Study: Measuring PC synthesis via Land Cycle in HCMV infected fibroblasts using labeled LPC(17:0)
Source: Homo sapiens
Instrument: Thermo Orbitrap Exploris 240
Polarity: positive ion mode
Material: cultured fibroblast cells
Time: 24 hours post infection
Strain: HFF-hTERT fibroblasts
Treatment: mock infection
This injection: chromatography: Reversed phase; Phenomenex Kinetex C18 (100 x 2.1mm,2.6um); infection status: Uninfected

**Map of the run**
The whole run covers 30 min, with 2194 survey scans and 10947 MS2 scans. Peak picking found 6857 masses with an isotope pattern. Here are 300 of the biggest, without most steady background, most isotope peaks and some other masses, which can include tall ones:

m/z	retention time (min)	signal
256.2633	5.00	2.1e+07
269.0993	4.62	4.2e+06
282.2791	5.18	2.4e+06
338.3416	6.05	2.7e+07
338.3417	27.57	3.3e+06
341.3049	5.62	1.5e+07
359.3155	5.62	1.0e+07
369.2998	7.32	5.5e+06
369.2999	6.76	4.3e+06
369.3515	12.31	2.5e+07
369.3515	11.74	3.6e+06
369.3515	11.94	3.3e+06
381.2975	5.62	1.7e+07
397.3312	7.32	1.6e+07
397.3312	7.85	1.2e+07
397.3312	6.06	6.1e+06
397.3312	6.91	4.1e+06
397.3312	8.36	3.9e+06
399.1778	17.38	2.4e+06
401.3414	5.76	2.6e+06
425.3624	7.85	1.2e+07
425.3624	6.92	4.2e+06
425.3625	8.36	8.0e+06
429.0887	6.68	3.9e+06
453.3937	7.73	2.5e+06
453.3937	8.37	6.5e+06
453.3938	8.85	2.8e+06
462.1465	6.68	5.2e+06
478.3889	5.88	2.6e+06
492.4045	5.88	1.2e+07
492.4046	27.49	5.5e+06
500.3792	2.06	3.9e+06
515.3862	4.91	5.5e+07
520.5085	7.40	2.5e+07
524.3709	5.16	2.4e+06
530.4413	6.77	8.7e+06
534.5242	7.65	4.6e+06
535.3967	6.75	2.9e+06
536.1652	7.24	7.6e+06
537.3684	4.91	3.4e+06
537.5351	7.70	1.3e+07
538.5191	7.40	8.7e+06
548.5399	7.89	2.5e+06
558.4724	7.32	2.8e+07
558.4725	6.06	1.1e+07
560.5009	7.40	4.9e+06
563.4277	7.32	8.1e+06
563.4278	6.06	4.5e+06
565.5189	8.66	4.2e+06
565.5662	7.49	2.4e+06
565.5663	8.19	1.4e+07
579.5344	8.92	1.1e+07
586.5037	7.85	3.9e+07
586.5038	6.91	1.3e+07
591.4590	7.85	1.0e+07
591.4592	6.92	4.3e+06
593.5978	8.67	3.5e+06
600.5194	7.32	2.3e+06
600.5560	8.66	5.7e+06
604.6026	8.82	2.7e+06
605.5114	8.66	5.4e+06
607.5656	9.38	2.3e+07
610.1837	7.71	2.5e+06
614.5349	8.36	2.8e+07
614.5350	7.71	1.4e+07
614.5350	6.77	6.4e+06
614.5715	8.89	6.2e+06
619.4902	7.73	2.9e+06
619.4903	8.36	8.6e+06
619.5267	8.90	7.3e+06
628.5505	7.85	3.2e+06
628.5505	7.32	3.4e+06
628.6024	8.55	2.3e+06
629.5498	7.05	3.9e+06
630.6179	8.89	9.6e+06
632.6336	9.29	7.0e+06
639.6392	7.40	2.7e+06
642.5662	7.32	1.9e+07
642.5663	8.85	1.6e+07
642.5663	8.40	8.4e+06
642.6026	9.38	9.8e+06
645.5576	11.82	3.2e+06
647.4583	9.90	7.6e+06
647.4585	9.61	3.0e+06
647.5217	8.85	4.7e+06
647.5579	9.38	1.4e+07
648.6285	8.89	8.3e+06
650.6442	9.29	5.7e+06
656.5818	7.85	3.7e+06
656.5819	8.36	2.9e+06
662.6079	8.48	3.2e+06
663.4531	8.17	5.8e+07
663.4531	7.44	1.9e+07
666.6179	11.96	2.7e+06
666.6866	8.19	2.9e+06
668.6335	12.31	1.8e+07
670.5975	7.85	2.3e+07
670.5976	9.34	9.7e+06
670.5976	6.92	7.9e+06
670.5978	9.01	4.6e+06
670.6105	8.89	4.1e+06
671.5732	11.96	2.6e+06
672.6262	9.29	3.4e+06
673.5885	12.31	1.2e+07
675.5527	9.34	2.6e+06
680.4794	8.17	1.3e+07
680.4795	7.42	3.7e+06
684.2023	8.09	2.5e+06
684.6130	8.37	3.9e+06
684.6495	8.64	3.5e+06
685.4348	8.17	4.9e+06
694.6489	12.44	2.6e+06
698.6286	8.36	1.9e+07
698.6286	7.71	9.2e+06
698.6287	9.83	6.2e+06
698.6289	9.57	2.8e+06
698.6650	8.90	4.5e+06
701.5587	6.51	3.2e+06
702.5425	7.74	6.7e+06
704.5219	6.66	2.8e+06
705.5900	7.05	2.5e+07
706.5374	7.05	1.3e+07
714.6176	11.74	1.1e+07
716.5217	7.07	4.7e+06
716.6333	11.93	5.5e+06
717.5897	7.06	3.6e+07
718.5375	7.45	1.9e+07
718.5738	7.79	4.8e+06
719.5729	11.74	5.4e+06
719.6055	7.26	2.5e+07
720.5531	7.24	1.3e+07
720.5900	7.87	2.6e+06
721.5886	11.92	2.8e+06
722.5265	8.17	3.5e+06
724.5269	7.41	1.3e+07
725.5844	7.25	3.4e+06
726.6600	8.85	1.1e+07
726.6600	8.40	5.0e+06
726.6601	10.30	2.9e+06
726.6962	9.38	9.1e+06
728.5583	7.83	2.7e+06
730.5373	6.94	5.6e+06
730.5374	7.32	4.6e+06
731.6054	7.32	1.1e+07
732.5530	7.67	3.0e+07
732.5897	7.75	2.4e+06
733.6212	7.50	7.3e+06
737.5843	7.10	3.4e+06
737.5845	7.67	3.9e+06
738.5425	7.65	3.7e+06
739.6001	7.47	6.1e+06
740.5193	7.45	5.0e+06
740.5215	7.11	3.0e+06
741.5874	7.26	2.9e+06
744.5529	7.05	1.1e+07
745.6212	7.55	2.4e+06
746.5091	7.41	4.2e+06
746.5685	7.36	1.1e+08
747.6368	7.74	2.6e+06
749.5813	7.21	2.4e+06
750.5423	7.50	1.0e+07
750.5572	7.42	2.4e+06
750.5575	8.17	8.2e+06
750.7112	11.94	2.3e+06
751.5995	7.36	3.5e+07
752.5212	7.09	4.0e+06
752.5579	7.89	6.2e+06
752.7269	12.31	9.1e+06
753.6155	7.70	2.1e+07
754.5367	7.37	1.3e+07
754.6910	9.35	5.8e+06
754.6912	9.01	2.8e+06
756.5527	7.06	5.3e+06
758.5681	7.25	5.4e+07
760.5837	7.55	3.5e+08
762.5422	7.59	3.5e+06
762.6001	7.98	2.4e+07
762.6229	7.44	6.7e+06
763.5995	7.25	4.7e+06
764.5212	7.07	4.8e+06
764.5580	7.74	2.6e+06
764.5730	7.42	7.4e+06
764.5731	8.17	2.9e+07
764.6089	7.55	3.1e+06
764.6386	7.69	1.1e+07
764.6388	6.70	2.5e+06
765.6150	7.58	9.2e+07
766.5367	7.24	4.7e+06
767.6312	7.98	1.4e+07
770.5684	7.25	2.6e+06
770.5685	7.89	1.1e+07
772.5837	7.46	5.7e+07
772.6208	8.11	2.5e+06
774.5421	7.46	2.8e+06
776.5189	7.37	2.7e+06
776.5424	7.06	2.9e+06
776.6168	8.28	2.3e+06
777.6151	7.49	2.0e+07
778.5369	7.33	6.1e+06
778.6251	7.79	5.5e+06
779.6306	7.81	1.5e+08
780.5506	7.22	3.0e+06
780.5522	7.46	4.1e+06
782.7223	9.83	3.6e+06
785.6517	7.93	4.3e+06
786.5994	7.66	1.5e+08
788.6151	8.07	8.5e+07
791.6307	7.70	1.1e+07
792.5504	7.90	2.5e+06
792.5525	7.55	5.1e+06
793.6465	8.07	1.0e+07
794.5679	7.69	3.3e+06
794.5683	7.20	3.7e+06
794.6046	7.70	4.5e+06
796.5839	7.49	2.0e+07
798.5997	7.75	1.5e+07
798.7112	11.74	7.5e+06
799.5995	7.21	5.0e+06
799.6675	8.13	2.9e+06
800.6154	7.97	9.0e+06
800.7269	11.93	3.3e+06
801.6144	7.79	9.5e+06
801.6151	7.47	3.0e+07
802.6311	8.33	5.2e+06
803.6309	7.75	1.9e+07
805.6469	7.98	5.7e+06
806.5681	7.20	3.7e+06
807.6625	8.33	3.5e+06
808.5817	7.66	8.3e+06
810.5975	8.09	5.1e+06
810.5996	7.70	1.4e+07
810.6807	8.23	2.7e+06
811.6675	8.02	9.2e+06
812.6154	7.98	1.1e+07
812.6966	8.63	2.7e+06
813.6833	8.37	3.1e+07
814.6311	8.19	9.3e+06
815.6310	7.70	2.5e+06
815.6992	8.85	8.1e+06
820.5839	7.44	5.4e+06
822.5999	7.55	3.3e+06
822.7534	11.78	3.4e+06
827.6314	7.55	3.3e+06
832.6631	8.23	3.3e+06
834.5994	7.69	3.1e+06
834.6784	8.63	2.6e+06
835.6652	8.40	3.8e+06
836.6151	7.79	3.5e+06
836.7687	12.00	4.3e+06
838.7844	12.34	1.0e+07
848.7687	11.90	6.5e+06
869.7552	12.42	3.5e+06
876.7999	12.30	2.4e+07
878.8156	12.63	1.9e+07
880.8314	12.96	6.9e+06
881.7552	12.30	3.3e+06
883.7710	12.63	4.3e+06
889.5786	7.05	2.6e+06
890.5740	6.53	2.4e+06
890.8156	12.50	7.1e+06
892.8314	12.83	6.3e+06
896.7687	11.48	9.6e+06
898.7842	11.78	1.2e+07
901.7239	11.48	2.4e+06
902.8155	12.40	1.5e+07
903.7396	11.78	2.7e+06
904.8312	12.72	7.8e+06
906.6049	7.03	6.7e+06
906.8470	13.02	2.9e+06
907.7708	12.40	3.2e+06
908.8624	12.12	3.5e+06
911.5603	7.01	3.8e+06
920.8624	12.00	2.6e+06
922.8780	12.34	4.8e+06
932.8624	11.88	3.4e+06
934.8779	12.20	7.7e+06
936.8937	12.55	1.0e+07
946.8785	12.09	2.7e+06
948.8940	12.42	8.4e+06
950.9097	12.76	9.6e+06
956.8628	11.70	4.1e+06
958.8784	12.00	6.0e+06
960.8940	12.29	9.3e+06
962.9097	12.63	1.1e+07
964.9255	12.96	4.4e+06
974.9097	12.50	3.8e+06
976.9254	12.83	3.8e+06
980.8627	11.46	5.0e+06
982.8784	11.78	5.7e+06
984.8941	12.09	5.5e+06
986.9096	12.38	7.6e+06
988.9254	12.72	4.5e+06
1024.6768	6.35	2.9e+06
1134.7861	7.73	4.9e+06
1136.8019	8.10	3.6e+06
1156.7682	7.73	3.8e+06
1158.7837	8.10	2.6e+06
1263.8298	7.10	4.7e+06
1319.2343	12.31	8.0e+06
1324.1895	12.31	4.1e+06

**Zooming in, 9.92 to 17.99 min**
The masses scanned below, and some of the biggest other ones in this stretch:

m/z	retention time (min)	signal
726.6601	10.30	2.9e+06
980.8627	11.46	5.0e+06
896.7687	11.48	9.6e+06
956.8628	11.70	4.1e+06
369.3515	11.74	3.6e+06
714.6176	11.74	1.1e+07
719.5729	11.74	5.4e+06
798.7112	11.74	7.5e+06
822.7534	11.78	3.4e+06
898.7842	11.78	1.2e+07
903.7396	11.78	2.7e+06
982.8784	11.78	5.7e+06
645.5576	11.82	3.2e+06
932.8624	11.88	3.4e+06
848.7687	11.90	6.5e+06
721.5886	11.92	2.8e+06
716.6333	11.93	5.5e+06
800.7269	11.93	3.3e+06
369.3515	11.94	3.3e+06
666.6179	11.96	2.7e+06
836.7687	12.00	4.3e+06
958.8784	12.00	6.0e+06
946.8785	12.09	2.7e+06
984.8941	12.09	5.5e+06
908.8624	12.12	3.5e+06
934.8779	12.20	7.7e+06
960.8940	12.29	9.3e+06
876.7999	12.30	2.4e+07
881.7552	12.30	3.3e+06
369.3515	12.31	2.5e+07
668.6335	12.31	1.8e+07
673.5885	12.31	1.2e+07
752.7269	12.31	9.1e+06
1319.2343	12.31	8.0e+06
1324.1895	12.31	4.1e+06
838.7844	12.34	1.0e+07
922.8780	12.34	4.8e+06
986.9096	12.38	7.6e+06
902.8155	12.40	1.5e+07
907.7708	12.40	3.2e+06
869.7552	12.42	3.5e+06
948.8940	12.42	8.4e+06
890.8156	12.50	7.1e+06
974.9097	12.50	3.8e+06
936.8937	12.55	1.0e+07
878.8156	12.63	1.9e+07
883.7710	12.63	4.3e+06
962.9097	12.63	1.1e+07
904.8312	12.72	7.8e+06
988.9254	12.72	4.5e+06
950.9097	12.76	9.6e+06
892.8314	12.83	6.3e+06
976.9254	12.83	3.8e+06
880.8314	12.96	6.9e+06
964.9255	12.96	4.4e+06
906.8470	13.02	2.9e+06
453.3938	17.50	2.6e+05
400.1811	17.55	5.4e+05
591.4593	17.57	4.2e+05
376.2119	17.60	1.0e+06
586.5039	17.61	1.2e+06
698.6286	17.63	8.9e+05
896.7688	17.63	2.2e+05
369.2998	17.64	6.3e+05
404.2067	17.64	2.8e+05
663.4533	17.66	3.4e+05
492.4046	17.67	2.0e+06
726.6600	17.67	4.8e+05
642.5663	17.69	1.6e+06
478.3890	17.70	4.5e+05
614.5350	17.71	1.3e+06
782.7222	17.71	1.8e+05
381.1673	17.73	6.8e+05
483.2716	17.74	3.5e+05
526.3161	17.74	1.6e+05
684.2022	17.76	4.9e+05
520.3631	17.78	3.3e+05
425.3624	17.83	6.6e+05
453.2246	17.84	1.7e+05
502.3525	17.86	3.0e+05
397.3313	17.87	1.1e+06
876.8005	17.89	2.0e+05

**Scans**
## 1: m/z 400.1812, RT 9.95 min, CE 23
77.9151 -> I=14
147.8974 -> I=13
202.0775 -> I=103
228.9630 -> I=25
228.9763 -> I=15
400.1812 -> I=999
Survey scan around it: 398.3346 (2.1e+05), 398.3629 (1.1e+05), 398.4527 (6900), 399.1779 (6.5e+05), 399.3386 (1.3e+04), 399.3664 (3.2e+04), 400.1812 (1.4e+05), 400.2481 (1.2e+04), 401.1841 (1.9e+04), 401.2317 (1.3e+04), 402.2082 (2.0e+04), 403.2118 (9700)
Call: Formula candidates: C18H31N3O3PS+ 0.24. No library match.

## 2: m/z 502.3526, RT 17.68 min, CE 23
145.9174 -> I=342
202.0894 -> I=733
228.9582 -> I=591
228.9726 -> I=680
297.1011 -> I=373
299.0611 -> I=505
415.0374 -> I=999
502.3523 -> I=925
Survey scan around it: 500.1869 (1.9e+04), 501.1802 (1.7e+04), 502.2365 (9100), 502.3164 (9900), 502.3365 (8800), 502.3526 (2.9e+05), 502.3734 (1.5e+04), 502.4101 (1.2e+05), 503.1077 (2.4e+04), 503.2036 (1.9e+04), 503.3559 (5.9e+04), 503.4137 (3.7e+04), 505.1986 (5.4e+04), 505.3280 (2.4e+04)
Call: Likely siloxane background ion.

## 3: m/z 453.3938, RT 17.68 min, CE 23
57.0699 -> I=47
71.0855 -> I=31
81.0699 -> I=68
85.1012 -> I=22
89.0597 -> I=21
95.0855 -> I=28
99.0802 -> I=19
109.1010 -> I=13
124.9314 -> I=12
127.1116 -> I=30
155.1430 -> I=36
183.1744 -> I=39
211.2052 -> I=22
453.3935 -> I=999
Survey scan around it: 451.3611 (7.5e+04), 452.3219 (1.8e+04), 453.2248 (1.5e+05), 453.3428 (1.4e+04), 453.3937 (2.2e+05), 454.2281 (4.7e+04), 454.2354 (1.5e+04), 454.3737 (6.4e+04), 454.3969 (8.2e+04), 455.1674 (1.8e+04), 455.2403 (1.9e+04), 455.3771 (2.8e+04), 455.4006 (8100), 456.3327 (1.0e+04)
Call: Ion formula C28H53O4+; adduct and structure open. May be an in-source fragment.
Peak formulas, by exact mass: 453.3935: C28H53O4+ (precursor) | 211.2052: C14H27O+ | 183.1744: C12H23O+ | 155.1430: C10H19O+ | 127.1116: C8H15O+ | 109.1010: C8H13+ | 99.0802: C6H11O+ | 95.0855: C7H11+ | 85.1012: C6H13+ | 81.0699: C6H9+ | 71.0855: C5H11+ | 57.0699: C4H9+

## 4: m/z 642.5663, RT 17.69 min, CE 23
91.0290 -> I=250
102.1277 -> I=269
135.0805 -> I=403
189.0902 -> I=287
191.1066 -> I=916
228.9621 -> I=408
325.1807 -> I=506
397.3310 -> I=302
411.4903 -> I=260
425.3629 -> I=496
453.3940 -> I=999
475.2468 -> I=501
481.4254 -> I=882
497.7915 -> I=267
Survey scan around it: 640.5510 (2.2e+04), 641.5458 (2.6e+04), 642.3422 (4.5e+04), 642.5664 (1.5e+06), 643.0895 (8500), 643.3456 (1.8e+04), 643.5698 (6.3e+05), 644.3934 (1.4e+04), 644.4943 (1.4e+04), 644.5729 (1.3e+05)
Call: Ion formula C38H76NO6+; adduct and structure open.
Peak formulas, by exact mass: 481.4254: C30H57O4+ | 453.3940: C28H53O4+ | 425.3629: C26H49O4+ | 397.3310: C24H45O4+ | 191.1066: C12H15O2+ | 189.0902: C12H13O2+ | 135.0805: C9H11O+

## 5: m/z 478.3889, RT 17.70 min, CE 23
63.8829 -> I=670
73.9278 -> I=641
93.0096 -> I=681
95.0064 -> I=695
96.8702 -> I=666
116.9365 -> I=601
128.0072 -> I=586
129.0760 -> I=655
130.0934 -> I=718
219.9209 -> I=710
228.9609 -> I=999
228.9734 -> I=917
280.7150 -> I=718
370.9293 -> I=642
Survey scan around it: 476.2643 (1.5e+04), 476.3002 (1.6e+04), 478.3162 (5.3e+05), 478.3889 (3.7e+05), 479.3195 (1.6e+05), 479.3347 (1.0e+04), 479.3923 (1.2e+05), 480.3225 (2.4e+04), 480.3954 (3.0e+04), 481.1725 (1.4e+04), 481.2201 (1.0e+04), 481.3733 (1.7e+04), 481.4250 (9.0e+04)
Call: Ion formula probably C29H52NO4+. A better scan would help confirm this. Much of the strong signal is not assigned to this ion. The spectrum may be mixed.

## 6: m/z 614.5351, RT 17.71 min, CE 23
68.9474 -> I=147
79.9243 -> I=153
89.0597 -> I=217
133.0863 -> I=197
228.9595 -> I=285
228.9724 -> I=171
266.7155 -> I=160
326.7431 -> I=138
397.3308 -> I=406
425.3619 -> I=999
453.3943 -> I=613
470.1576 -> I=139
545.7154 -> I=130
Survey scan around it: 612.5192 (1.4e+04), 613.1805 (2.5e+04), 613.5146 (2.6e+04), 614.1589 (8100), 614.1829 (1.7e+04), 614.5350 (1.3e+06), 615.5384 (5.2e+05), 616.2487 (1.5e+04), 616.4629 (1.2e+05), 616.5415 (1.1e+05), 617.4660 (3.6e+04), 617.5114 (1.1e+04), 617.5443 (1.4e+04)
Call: Ion formula probably C36H72NO6+.
Peak formulas, by exact mass: 453.3943: C28H53O4+ | 425.3619: C26H49O4+ | 397.3308: C24H45O4+

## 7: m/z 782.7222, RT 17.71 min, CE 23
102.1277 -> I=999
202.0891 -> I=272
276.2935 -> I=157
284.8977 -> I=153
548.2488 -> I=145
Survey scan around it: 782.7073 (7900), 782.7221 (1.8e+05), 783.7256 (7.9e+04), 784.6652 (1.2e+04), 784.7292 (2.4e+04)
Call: Ion formula C48H96NO6+; adduct and structure open.

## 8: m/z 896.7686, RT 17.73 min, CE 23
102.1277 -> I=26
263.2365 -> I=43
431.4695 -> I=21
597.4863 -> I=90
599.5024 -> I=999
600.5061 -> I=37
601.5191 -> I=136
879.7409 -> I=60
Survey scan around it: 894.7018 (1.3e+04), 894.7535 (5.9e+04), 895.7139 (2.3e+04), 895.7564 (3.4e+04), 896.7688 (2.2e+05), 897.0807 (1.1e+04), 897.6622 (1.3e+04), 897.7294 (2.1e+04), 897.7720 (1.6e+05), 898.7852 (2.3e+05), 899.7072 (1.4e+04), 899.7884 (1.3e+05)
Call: [M+NH4]+ of TG 54:6, C57H98O6 (rule-based lipid annotation).
Peak formulas, by exact mass: 879.7409: C57H99O6+ | 601.5191: C39H69O4+ | 599.5024: C39H67O4+ | 597.4863: C39H65O4+ | 263.2365: C18H31O+

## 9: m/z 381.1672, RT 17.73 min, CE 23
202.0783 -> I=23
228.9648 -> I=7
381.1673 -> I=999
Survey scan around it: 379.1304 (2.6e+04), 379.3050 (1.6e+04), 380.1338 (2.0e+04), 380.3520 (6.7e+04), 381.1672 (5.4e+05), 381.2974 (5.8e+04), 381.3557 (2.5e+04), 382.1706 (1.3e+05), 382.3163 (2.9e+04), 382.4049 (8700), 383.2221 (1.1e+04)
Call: Ion formula probably C21H26NaO5+. This ion alone may not settle the call.
Peak formulas, by exact mass: 381.1673: C21H26NaO5+ (precursor) | 202.0783: C16H10+•

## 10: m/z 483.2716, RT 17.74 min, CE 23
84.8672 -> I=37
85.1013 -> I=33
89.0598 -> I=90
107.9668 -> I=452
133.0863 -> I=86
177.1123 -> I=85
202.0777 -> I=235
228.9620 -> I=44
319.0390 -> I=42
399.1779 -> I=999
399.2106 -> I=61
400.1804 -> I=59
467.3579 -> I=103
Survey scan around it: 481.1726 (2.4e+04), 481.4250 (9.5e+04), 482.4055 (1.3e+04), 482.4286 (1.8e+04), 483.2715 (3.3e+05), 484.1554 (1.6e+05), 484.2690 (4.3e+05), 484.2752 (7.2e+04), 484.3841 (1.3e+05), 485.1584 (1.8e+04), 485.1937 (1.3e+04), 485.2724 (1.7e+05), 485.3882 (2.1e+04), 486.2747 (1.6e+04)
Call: No formula scored well. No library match.

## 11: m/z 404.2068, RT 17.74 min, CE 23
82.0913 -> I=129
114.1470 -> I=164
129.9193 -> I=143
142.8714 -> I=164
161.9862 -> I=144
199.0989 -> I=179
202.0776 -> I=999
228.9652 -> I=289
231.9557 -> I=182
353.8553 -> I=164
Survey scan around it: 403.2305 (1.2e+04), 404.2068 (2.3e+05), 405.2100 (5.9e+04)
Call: Ion formula probably C22H30NO6+. A better scan would help confirm this. Much of the strong signal is not assigned to this ion.

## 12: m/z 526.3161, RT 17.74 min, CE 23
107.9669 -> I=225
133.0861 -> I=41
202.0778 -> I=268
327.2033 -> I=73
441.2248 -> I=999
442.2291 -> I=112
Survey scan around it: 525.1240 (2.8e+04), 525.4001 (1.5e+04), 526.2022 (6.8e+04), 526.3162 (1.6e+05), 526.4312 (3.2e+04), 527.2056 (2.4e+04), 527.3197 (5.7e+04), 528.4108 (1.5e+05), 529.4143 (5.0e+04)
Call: Level 4: C30H39F3N5+.
Peak formulas, by exact mass: 441.2248: C25H28F3N4+ | 327.2033: C18H26F3N2+ | 202.0778: C11H9FN3+

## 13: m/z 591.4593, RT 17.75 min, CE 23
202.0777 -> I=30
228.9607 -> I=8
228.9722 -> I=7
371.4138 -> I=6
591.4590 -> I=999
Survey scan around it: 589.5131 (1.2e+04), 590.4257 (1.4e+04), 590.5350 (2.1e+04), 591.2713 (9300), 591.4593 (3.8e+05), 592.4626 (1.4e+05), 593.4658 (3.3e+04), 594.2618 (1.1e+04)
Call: Ion formula probably C34H64NaO6+. A better scan would help confirm this.

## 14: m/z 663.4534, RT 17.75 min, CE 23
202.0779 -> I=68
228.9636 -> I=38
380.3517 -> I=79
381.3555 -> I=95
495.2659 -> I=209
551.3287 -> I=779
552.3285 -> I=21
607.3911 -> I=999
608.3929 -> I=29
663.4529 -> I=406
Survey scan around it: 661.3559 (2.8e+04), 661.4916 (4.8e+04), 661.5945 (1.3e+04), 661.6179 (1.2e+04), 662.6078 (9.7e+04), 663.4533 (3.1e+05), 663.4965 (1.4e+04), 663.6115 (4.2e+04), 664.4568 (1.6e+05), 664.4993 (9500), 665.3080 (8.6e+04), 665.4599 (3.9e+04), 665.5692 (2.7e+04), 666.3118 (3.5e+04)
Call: Likely Tris(2,4-di-tert-butylphenyl)phosphate, CC(C)(C)c1ccc(OP(=O)(Oc2ccc(C(C)(C)C)cc2C(C)(C)C)Oc2ccc(C(C)(C)C)cc2C(C)(C)C)c(C(C)(C)C)c1 (C42H63O4P, [M+H]+).
Peak formulas, by exact mass: 663.4529: C42H64O4P+ (precursor) | 607.3911: C38H56O4P+ | 551.3287: C34H48O4P+ | 495.2659: C30H40O4P+
Structure candidates for C42H63O4P [M+H]+, most likely first: Tris(2,4-di-tert-butylphenyl)phosphate, CC(C)(C)c1ccc(OP(=O)(Oc2ccc(C(C)(C)C)cc2C(C)(C)C)Oc2ccc(C(C)(C)C)cc2C(C)(C)C)c(C(C)(C)C)c1: 78% | something else: 22%

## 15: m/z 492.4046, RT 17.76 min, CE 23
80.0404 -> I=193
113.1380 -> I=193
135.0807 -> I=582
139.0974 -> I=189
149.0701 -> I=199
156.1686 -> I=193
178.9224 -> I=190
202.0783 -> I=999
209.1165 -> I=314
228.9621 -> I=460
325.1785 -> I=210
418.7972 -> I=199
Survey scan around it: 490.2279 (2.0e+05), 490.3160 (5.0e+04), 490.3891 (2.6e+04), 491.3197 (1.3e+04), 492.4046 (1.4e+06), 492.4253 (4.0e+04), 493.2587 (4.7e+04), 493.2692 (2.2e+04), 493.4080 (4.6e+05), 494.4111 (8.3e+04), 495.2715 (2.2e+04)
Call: Ion formula probably C30H54NO4+. A better scan would help confirm this.

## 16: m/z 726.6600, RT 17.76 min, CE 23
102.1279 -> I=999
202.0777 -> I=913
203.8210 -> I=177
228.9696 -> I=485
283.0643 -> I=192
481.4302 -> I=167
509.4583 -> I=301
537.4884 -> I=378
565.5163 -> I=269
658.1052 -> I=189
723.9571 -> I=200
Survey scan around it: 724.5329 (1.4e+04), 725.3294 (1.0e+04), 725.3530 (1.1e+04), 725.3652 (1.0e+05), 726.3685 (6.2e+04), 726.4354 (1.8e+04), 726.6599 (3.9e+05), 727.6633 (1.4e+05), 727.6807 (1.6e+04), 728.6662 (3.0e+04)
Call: Ion formula C44H88NO6+; adduct and structure open.

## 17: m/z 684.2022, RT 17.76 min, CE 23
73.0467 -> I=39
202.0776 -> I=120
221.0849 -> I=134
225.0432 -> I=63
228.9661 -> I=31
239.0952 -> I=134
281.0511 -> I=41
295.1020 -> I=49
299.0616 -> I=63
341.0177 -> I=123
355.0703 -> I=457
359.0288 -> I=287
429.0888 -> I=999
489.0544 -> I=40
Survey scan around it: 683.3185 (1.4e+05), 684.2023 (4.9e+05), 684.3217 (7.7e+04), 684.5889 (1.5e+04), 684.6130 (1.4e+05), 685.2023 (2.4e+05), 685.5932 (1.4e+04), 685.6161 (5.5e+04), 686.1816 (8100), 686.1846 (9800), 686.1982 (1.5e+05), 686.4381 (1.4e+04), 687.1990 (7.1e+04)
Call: Likely siloxane background ion.

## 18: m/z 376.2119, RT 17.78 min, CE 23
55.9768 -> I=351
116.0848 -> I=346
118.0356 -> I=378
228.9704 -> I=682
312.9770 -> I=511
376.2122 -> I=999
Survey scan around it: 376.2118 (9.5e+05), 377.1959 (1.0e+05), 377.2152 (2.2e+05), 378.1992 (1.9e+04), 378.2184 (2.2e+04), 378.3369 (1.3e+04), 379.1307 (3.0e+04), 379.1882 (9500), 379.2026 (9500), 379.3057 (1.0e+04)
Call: Ion formula probably C21H30NO5+. A better scan would help confirm this. Much of the strong signal is not assigned to this ion.

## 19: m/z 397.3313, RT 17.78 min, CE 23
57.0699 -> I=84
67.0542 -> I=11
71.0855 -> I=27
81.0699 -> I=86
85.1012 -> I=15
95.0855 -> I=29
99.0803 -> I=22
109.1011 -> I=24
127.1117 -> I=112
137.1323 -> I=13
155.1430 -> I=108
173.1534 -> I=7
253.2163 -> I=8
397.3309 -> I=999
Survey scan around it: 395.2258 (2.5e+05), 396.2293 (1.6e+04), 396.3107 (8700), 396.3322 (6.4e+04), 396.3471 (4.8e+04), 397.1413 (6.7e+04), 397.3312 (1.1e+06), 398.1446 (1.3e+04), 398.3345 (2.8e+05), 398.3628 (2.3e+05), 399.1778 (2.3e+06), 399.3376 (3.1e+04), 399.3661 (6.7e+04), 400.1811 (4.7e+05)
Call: Ion formula C24H45O4+; adduct and structure open.
Peak formulas, by exact mass: 397.3309: C24H45O4+ (precursor) | 253.2163: C16H29O2+ | 173.1534: C10H21O2+ | 155.1430: C10H19O+ | 137.1323: C10H17+ | 127.1117: C8H15O+ | 109.1011: C8H13+ | 99.0803: C6H11O+ | 95.0855: C7H11+ | 85.1012: C6H13+ | 81.0699: C6H9+ | 71.0855: C5H11+ | 67.0542: C5H7+ | 57.0699: C4H9+

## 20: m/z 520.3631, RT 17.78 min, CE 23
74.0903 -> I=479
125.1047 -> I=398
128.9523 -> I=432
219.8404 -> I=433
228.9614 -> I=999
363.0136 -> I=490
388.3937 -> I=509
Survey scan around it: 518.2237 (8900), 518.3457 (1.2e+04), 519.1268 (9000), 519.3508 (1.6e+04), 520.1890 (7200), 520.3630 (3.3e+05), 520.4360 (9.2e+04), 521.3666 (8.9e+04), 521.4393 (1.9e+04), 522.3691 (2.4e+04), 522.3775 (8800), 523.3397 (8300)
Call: Ion formula probably C30H50NO6+. A better scan would help confirm this. Much of the strong signal is not assigned to this ion.

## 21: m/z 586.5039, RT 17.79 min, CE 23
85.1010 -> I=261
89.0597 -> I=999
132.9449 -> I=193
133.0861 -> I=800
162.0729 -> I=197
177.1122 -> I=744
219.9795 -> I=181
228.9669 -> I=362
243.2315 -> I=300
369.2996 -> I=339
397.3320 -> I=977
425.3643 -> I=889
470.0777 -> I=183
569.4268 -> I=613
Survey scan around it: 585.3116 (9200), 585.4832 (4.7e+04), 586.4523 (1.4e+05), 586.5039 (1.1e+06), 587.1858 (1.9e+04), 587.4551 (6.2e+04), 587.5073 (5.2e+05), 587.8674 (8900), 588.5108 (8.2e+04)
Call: Ion formula probably C34H68NO6+.
Peak formulas, by exact mass: 397.3320: C24H45O4+ | 369.2996: C22H41O4+ | 243.2315: C15H31O2+ | 85.1010: C6H13+

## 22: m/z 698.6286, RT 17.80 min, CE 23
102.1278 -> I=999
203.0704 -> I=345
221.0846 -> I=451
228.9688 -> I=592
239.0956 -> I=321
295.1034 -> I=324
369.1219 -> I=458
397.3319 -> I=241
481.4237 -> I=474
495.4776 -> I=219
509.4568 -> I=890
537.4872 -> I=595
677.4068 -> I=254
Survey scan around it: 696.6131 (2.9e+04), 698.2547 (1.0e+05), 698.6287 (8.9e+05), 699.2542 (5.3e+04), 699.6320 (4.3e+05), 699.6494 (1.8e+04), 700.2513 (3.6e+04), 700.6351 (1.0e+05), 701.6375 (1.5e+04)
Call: Ion formula C42H84NO6+; adduct and structure open.
Peak formulas, by exact mass: 537.4872: C34H65O4+ | 509.4568: C32H61O4+ | 495.4776: C32H63O3+ | 481.4237: C30H57O4+ | 397.3319: C24H45O4+

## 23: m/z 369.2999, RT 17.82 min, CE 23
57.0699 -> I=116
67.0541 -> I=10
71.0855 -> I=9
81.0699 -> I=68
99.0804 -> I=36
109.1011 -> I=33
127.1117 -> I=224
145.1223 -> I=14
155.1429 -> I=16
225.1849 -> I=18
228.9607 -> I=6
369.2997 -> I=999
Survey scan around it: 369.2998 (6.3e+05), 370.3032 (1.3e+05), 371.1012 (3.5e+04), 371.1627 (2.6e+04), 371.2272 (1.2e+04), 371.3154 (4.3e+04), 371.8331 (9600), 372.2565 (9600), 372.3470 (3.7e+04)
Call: Ion formula C22H41O4+; adduct and structure open.
Peak formulas, by exact mass: 369.2997: C22H41O4+ (precursor) | 225.1849: C14H25O2+ | 155.1429: C10H19O+ | 145.1223: C8H17O2+ | 127.1117: C8H15O+ | 109.1011: C8H13+ | 99.0804: C6H11O+ | 81.0699: C6H9+ | 67.0541: C5H7+ | 57.0699: C4H9+

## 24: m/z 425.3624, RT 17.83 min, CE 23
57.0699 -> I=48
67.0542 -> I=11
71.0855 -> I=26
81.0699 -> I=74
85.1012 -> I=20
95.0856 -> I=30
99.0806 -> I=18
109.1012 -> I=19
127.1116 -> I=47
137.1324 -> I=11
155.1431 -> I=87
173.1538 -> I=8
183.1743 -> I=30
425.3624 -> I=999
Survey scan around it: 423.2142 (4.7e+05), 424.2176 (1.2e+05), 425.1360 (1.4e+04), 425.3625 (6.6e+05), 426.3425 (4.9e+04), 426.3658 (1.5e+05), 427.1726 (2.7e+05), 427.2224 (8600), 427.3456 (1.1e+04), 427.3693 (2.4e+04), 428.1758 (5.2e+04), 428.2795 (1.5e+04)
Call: Ion formula C26H49O4+; adduct and structure open. May be an in-source fragment.
Peak formulas, by exact mass: 425.3624: C26H49O4+ (precursor) | 183.1743: C12H23O+ | 173.1538: C10H21O2+ | 155.1431: C10H19O+ | 137.1324: C10H17+ | 127.1116: C8H15O+ | 109.1012: C8H13+ | 99.0806: C6H11O+ | 95.0856: C7H11+ | 85.1012: C6H13+ | 81.0699: C6H9+ | 71.0855: C5H11+ | 67.0542: C5H7+ | 57.0699: C4H9+

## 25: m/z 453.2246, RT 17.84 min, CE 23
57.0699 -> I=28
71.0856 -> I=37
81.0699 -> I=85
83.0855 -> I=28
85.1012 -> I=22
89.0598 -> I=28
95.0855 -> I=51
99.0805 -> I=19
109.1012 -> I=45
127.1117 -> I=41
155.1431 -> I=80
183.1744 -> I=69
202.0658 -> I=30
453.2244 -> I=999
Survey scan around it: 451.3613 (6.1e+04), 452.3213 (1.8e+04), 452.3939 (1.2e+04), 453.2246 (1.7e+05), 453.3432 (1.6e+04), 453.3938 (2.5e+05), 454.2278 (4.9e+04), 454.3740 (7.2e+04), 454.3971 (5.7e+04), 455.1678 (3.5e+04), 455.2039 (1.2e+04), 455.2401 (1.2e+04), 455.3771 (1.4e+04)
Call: Ion formula probably C25H34NaO6+. A better scan would help confirm this. The spectrum may be mixed.
Peak formulas, by exact mass: 453.2244: C25H34NaO6+ (precursor) | 183.1744: C12H23O+ | 155.1431: C10H19O+ | 127.1117: C8H15O+ | 109.1012: C8H13+ | 99.0805: C6H11O+ | 95.0855: C7H11+ | 85.1012: C6H13+ | 83.0855: C6H11+ | 81.0699: C6H9+ | 71.0856: C5H11+ | 57.0699: C4H9+

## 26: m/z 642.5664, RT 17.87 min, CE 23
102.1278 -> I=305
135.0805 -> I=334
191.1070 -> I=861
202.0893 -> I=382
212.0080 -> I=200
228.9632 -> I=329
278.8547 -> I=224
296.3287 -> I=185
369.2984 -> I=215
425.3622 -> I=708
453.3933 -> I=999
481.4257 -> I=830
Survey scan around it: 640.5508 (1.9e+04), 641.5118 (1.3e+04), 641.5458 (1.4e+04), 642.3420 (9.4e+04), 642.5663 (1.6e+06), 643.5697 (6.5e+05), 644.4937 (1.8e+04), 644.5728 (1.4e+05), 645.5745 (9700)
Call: Ion formula C38H76NO6+; adduct and structure open. Likely class: Glycerolipids.
Peak formulas, by exact mass: 481.4257: C30H57O4+ | 453.3933: C28H53O4+ | 425.3622: C26H49O4+ | 191.1070: C12H15O2+ | 135.0805: C9H11O+

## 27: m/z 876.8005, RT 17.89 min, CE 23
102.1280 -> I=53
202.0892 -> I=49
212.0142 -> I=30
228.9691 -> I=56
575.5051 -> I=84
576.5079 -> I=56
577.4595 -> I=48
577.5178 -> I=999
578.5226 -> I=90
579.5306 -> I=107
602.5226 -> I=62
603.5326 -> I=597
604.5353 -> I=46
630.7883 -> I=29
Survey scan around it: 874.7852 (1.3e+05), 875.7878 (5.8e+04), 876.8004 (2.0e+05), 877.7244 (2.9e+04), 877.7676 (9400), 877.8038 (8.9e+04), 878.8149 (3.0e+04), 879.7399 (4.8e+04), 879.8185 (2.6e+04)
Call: triacylglycerol; TG 52:2; C55H102O6; [M+NH4]+.
Peak formulas, by exact mass: 603.5326: C39H71O4+ | 577.5178: C37H69O4+ | 102.1280: C6H16N+

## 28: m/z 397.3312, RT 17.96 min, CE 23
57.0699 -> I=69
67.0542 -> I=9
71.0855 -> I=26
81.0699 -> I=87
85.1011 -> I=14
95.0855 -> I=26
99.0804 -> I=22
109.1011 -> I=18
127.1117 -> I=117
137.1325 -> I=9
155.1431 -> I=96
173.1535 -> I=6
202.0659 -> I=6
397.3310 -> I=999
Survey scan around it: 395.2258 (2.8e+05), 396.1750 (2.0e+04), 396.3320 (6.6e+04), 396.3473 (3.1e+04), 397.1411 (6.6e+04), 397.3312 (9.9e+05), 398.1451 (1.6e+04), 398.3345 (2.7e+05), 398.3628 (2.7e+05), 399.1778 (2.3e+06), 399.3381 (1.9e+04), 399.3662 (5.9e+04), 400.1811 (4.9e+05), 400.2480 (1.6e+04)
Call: Ion formula C24H45O4+; adduct and structure open. May be an in-source fragment.
Peak formulas, by exact mass: 397.3310: C24H45O4+ (precursor) | 173.1535: C10H21O2+ | 155.1431: C10H19O+ | 137.1325: C10H17+ | 127.1117: C8H15O+ | 109.1011: C8H13+ | 99.0804: C6H11O+ | 95.0855: C7H11+ | 85.1011: C6H13+ | 81.0699: C6H9+ | 71.0855: C5H11+ | 67.0542: C5H7+ | 57.0699: C4H9+

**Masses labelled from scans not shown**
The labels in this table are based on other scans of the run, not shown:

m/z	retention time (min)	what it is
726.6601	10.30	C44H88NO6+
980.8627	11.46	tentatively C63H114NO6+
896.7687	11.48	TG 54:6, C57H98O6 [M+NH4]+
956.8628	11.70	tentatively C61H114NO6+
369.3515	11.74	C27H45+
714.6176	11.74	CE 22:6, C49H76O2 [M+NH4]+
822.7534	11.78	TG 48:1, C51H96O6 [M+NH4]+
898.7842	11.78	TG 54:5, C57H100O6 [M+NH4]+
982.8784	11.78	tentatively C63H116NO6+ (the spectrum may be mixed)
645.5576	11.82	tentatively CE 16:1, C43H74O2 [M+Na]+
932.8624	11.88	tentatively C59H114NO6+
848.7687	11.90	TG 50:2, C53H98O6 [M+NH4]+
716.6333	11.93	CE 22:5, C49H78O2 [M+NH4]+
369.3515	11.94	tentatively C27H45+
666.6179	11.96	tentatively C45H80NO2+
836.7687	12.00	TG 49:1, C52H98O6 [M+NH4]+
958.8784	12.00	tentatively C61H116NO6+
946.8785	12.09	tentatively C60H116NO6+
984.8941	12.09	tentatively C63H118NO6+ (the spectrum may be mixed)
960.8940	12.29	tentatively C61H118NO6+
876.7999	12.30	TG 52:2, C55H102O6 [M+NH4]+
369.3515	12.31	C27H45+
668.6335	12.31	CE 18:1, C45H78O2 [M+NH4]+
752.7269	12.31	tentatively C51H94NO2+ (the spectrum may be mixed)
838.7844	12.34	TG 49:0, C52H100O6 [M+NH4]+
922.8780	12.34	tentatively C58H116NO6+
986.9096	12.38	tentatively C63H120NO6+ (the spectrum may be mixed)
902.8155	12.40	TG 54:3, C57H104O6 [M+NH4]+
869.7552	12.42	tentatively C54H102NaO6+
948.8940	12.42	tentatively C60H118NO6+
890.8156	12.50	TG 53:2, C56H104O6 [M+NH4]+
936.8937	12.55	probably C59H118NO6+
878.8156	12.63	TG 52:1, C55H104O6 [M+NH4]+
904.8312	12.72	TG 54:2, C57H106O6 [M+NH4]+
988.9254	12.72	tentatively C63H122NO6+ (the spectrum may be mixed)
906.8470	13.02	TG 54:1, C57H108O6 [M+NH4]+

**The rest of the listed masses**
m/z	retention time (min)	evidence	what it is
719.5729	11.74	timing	probably [M+Na]+ of the molecule that gives 714.6176 (CE 22:6)
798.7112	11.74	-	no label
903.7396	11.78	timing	probably [M+Na]+ of the molecule that gives 898.7842 (TG 54:5)
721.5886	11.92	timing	probably [M+Na]+ of the molecule that gives 716.6333 (CE 22:5)
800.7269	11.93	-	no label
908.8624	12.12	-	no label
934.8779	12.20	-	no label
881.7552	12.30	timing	probably [M+Na]+ of the molecule that gives 876.7999 (TG 52:2)
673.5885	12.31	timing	probably [M+Na]+ of the molecule that gives 668.6335 (CE 18:1)
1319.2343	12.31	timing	probably [2M+NH4]+ of the molecule that gives 668.6335 (CE 18:1)
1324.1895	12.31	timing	probably [2M+Na]+ of the molecule that gives 668.6335 (CE 18:1)
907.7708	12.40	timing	probably [M+Na]+ of the molecule that gives 902.8155 (TG 54:3)
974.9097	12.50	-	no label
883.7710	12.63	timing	probably [M+Na]+ of the molecule that gives 878.8156 (TG 52:1)
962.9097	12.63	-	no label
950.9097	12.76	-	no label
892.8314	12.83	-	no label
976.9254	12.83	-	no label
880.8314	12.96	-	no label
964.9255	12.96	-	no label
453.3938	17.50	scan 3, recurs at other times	C28H53O4+ (perhaps background, or a peak's tail)
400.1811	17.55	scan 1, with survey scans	probably an isotope peak of 399.1778
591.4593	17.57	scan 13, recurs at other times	tentatively C34H64NaO6+ (perhaps background, or a peak's tail)
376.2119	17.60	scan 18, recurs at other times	tentatively C21H30NO5+ (the spectrum may be mixed) (perhaps background, or a peak's tail)
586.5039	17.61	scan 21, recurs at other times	tentatively C34H68NO6+ (perhaps background, or a peak's tail)
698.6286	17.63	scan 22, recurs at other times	C42H84NO6+ (perhaps background, or a peak's tail)
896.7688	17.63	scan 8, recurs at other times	TG 54:6, C57H98O6 [M+NH4]+ (perhaps background, or a peak's tail)
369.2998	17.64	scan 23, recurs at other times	C22H41O4+ (perhaps background, or a peak's tail)
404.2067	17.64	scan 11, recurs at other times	tentatively C22H30NO6+ (the spectrum may be mixed) (perhaps background, or a peak's tail)
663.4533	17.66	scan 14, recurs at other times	likely Tris(2,4-di-tert-butylphenyl)phosphate, C42H63O4P [M+H]+, usually a lab contaminant (perhaps background, or a peak's tail)
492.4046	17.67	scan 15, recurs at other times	tentatively C30H54NO4+ (perhaps background, or a peak's tail)
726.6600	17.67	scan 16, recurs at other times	probably C44H88NO6+ (perhaps background, or a peak's tail)
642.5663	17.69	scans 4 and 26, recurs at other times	C38H76NO6+ (perhaps background, or a peak's tail)
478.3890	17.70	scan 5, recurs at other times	tentatively C29H52NO4+ (the spectrum may be mixed) (perhaps background, or a peak's tail)
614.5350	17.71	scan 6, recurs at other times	tentatively C36H72NO6+ (perhaps background, or a peak's tail)
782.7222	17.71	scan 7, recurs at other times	C48H96NO6+ (perhaps background, or a peak's tail)
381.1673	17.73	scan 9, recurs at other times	tentatively C21H26NaO5+ (perhaps background, or a peak's tail)
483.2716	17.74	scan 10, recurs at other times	no label (perhaps background, or a peak's tail)
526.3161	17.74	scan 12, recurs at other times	C30H39F3N5+ (perhaps background, or a peak's tail)
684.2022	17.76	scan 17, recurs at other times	probably a siloxane background ion (perhaps background, or a peak's tail)
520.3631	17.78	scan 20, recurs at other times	tentatively C30H50NO6+ (the spectrum may be mixed) (perhaps background, or a peak's tail)
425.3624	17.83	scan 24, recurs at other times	C26H49O4+ (perhaps background, or a peak's tail)
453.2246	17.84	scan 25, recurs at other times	tentatively C25H34NaO6+ (the spectrum may be mixed) (perhaps background, or a peak's tail)
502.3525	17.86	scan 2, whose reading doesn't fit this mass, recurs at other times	no label (perhaps background, or a peak's tail)
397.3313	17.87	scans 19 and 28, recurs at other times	C24H45O4+ (perhaps background, or a peak's tail)
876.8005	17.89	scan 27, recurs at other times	TG 52:2, C55H102O6 [M+NH4]+ (perhaps background, or a peak's tail)

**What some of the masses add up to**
- At 11.74 min, 2 masses probably come from one molecule, CE 22:6 (C49H76O2): 714.6176 [M+NH4]+ and 719.5729 [M+Na]+.
- At 11.78 min, 2 masses probably come from one molecule, TG 54:5 (C57H100O6): 898.7842 [M+NH4]+ and 903.7396 [M+Na]+.
- At 11.93 min, 2 masses probably come from one molecule, CE 22:5 (C49H78O2): 716.6333 [M+NH4]+ and 721.5886 [M+Na]+.
- At 12.30 min, 2 masses probably come from one molecule, TG 52:2 (C55H102O6): 876.7999 [M+NH4]+ and 881.7552 [M+Na]+.
- At 12.31 min, 4 masses probably come from one molecule, CE 18:1 (C45H78O2): 668.6335 [M+NH4]+, 673.5885 [M+Na]+, 1324.1895 [2M+Na]+ and 1319.2343 [2M+NH4]+.
- At 12.40 min, 2 masses probably come from one molecule, TG 54:3 (C57H104O6): 902.8155 [M+NH4]+ and 907.7708 [M+Na]+.
- At 12.63 min, 2 masses probably come from one molecule, TG 52:1 (C55H104O6): 878.8156 [M+NH4]+ and 883.7710 [M+Na]+.